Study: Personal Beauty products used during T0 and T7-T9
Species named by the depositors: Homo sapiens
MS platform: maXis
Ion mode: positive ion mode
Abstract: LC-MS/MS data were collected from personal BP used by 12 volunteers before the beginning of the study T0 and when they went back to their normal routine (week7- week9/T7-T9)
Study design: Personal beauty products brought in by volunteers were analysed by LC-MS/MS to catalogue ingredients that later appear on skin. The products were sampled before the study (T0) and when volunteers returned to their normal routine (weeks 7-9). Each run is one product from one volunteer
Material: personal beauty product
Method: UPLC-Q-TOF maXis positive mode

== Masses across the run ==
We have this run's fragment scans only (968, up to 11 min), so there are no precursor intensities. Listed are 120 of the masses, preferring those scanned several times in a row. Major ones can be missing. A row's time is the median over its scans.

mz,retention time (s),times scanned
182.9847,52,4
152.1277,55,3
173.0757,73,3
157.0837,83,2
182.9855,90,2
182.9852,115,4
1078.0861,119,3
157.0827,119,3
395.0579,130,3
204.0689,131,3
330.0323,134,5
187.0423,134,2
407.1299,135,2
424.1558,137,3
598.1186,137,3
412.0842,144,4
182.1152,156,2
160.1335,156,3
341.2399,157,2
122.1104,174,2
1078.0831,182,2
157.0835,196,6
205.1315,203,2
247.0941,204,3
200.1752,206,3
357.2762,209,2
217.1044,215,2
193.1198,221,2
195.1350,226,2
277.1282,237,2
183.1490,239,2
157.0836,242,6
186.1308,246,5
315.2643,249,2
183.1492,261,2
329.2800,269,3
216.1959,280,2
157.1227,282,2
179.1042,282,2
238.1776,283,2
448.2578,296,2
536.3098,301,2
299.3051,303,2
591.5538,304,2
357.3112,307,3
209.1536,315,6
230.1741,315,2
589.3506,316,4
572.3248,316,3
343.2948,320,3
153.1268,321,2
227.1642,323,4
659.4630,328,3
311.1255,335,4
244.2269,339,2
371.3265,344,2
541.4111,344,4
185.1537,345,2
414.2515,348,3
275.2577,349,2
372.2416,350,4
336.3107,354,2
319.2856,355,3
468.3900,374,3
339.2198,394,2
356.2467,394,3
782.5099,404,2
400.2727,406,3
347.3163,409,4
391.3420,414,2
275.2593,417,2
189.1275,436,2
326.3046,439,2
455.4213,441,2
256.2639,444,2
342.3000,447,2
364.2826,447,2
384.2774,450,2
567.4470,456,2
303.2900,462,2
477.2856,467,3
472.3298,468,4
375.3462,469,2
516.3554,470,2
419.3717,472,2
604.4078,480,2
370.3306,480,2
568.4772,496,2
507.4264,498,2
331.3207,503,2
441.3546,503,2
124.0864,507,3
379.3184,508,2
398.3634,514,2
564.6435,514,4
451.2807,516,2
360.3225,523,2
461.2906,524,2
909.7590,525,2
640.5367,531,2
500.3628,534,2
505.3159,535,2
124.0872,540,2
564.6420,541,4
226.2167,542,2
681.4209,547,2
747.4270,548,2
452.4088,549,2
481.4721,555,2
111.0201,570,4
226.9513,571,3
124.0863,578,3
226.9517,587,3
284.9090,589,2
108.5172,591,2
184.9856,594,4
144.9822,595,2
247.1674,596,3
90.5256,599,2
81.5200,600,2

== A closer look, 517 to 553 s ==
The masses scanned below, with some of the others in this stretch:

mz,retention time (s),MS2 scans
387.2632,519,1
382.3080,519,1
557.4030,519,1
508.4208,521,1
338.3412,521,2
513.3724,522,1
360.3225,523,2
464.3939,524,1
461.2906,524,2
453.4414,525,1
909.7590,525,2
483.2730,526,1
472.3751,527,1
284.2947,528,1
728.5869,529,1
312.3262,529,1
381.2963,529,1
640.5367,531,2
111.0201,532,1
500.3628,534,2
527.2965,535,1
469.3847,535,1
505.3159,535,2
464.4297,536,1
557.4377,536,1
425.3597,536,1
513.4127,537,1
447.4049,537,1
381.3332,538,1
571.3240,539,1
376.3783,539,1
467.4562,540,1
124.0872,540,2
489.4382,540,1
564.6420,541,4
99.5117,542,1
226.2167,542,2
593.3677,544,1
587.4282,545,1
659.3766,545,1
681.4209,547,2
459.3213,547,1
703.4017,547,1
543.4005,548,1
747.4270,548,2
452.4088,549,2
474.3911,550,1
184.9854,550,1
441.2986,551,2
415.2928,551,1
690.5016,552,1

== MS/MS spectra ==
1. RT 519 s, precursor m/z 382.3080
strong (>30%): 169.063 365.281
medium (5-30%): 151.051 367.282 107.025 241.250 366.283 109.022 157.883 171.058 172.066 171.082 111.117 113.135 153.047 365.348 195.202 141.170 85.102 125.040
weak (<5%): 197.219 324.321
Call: Precursor loses NH3 to 365.281. Low-mass fragments fit 111.117 C8H15+, 85.102 C6H13+.

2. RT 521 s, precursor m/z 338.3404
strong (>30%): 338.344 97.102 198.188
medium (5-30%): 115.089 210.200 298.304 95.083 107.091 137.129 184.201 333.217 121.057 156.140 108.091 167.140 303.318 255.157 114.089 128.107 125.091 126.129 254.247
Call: Ion formula C22H44NO+; adduct and structure open. This scan alone may not settle the call. Much of the strong signal is not assigned to this ion.

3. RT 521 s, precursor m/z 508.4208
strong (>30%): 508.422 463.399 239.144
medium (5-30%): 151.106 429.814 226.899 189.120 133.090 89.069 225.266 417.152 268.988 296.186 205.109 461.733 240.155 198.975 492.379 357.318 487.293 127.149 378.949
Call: Precursor loses CH3NO to 463.399. Low-mass fragments fit 127.149 C9H19+, 89.069 C3H9N2O+.

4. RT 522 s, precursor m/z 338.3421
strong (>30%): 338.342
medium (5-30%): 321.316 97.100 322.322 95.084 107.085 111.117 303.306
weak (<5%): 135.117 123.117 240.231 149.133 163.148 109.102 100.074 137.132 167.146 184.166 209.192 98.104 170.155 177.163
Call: A weak lead: FA 22:1 amide, C22H43NO, [M+H]+.
Peaks: 338.342 precursor; 321.316 C22H41O+ loss of NH3; 303.306 C22H39+ loss of H2O + NH3; 240.231 C15H30NO+ loss of C7H14; 177.163 C13H21+; 170.155 C10H20NO+; 163.148 C12H19+; 149.133 C11H17+; 137.132 C10H17+; 135.117 C10H15+; 123.117 C9H15+; 111.117 C8H15+; 109.102 C8H13+; 107.085 C8H11+; 97.100 C7H13+

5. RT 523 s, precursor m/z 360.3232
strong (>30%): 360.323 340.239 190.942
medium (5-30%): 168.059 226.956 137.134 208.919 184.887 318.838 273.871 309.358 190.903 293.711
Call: Comes out with scan 4, and the two masses fit one molecule, C22H43NO, as [M+H]+ there and [M+Na]+ here. So this ion is probably C22H43NNaO+.

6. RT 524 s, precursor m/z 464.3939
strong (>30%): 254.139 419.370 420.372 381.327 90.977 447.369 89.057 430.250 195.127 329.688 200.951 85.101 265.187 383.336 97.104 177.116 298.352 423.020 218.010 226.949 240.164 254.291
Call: Candidate ion formulas, none certain: C25H54NO6+, score 0.52. If right, neutral C25H50O6, [M+NH4]+. If C25H54NO6+: assigned ions: 447.369 C25H51O6+, 420.372 C23H50NO5+, 419.370 C24H51O5+, 85.101 C6H13+. Precursor loses NH3 to 447.369, CH3NO to 419.370.

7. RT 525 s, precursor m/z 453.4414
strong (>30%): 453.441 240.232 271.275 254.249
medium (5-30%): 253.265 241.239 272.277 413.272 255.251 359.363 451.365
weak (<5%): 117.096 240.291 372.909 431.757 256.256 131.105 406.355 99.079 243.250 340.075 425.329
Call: Likely formula C28H56N2O2 ([M+H]+, ion C28H57N2O2+).
Candidates for C28H56N2O2 [M+H]+, with the chance of each: 0.15 CCCCCCCCCCCC(=O)NCCCN(C)C(=O)CCCCCCCCCCC (in silico); 0.85 none of these
Peaks: 453.441 precursor; 359.363 C21H47N2O2+ loss of C7H10; 271.275 C16H35N2O+; 254.249 C16H32NO+; 253.265 C16H33N2+; 240.232 C15H30NO+

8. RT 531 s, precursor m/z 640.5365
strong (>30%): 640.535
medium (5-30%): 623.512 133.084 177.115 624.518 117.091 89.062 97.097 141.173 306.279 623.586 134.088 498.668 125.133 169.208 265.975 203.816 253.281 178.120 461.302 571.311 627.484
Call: Ion formula probably C34H74NO9+.

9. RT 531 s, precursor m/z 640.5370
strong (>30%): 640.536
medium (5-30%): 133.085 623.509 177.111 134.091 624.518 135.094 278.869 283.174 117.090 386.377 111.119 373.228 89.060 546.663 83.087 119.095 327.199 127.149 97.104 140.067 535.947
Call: Ion formula probably C34H74NO9+.

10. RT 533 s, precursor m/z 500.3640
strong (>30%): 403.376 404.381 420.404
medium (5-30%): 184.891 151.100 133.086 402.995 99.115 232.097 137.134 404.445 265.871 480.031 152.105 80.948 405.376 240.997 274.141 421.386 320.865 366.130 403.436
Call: Precursor loses SO3 to 420.404.

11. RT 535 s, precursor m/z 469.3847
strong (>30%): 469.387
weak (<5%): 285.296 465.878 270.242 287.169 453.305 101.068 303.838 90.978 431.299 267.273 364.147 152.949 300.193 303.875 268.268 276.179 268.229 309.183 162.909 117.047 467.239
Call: Ion formula probably C26H54NaO5+. Another ion of the same compound would help confirm this.

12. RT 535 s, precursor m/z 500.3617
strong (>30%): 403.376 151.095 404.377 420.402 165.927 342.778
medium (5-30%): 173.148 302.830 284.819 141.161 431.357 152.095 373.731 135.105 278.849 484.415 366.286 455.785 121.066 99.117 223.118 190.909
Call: Precursor loses SO3 to 420.402. Low-mass fragments fit 99.117 C7H15+.

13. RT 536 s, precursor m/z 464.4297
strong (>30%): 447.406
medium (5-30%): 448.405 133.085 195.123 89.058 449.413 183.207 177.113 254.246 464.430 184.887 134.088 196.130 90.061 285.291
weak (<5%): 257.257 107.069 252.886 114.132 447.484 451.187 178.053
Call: Likely formula C26H54O5 ([M+NH4]+, ion C26H58NO5+). This scan alone may not settle the call.
Candidates for C26H54O5 [M+NH4]+, with the chance of each: 0.15 CCCCCCCCCCCCCCOCC(C)OCC(C)OCC(C)OCC(C)O (in silico); 0.85 none of these
Peaks: 464.430 precursor; 447.406 C26H55O5+ loss of NH3; 254.246 C16H32NO+; 195.123 C8H19O5+; 107.069 C4H11O3+

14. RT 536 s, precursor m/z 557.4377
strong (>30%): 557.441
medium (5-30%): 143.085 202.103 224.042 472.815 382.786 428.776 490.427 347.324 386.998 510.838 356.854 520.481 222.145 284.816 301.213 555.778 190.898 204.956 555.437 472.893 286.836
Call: Ion formula probably C30H62NaO7+. Another ion of the same compound would help confirm this. Much of the strong signal is not assigned to this ion.

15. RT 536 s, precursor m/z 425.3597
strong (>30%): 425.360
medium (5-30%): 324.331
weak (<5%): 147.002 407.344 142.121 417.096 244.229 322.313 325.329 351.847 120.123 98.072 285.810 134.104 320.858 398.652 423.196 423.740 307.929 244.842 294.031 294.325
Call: Ion formula C24H50NaO4+; adduct and structure open. Another ion of the same compound would help confirm this.

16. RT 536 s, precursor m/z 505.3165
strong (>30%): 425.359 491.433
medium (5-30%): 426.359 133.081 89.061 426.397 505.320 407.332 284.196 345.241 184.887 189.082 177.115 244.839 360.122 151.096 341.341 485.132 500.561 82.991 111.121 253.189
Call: Precursor loses SO3 to 425.359. Low-mass fragments fit 89.061 C4H9O2+. Commonly read as 89.061 (polyethylene glycol unit), though other structures fit.

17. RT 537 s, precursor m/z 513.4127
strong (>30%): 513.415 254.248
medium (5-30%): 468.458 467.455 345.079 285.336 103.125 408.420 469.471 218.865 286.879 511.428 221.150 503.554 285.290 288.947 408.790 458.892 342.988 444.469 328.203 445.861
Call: Ion formula C28H58NaO6+; adduct and structure open. Another ion of the same compound would help confirm this. Much of the strong signal is not assigned to this ion.

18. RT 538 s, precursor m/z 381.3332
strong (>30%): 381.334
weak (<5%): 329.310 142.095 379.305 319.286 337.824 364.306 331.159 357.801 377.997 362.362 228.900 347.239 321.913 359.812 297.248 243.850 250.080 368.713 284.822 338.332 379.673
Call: Ion formula C22H46NaO3+; adduct and structure open. Another ion of the same compound would help confirm this.

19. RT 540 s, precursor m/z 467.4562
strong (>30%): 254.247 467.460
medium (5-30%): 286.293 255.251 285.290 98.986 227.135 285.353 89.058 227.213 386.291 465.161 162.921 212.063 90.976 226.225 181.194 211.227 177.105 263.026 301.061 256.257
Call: Candidate ion formulas, none certain: C29H59N2O2+, score 0.15. Low-mass fragments fit 89.058 C4H9O2+.

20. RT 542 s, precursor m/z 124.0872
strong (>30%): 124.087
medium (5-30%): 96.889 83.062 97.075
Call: Ion formula probably C6H10N3+.
Peaks: 124.087 precursor; 97.075 C5H9N2+ loss of HCN; 83.062 C4H7N2+ loss of C2H3N

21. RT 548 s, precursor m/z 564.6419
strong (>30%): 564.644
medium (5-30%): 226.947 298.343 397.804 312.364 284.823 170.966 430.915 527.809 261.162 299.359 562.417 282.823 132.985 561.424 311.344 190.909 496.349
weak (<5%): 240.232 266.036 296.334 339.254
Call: Ion formula probably C39H82N+. This scan alone may not settle the call.

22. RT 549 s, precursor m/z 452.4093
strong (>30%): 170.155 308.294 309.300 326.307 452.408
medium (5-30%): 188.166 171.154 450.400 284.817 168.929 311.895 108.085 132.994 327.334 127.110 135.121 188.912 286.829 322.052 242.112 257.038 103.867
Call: Ion formula probably C28H54NO3+.
Peaks: 452.408 precursor; 326.307 C20H40NO2+; 308.294 C20H38NO+; 170.155 C10H20NO+

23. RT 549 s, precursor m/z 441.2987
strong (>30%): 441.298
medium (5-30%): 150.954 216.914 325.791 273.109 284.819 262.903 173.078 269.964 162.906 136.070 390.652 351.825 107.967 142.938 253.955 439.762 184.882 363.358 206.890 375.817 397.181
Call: Ion formula probably C26H42NaO4+. Another ion of the same compound would help confirm this. Much of the strong signal is not assigned to this ion.

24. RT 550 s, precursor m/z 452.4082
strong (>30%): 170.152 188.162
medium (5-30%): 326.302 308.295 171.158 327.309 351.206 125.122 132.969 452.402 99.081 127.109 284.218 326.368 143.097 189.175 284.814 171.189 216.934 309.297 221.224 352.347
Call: A weak lead: Cer 28:2;O2, C28H53NO3, [M+H]+.
Peaks: 326.302 C20H40NO2+; 308.295 C20H38NO+; 170.152 C10H20NO+; 99.081 C6H11O+

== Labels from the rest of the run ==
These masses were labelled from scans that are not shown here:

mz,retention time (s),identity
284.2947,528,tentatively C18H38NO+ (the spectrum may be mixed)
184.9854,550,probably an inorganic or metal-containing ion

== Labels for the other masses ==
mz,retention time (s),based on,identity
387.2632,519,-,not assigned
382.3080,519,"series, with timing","probably [M+2Na-H]+ of the molecule that gives 338.3412 (tentatively FA 22:1 amide), usually a lab contaminant"
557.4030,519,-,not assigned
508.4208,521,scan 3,not assigned
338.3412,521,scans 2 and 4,"tentatively FA 22:1 amide, C22H43NO [M+H]+, usually a lab contaminant"
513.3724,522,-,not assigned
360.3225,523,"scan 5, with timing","probably [M+Na]+ of the molecule that gives 338.3412 (tentatively FA 22:1 amide), usually a lab contaminant"
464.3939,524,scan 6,not assigned
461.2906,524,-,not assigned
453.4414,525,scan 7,probably C28H56N2O2 [M+H]+
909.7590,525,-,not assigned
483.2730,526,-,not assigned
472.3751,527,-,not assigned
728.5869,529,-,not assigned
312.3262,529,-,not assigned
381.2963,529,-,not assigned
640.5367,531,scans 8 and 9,tentatively C34H74NO9+
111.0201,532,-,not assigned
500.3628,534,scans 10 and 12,not assigned
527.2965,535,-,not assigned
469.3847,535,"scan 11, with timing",probably [M+Na]+ of the molecule that gives 464.4297 (C26H54O5)
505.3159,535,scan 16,not assigned
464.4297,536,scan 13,probably C26H54O5 [M+NH4]+
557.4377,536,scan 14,"tentatively C30H62NaO7+ (the spectrum may be mixed), in a PEG-type series, so probably a contaminant"
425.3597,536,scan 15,"probably C24H50NaO4+, in a PEG-type series, so probably a contaminant"
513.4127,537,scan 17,"probably C28H58NaO6+ (the spectrum may be mixed), in a PEG-type series, so probably a contaminant"
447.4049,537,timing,probably [M+H]+ of the molecule that gives 464.4297 (C26H54O5)
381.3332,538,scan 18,"probably C22H46NaO3+, in a PEG-type series, so probably a contaminant"
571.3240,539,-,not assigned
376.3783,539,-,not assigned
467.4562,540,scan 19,not assigned
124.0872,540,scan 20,tentatively C6H10N3+
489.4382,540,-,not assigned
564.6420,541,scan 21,tentatively C39H82N+
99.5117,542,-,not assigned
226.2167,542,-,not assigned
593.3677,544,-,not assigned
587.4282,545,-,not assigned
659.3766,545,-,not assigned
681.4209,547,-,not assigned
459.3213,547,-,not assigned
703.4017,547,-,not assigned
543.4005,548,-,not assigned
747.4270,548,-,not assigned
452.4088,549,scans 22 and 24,"tentatively Cer 28:2;O2, C28H53NO3 [M+H]+"
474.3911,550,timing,probably [M+Na]+ of the molecule that gives 452.4088 (tentatively Cer 28:2;O2)
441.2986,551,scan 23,tentatively C26H42NaO4+ (the spectrum may be mixed)
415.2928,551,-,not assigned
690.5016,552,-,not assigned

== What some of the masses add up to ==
- At 521 s, 3 masses probably come from one molecule, tentatively FA 22:1 amide (C22H43NO), usually a lab contaminant: 338.3412 [M+H]+, 360.3225 [M+Na]+ and 382.3080 [M+2Na-H]+.
- At 536 s, 3 masses probably come from one molecule, C26H54O5: 464.4297 [M+NH4]+, 447.4049 [M+H]+ and 469.3847 [M+Na]+.
- At 549 s, 2 masses probably come from one molecule, tentatively Cer 28:2;O2 (C28H53NO3): 452.4088 [M+H]+ and 474.3911 [M+Na]+.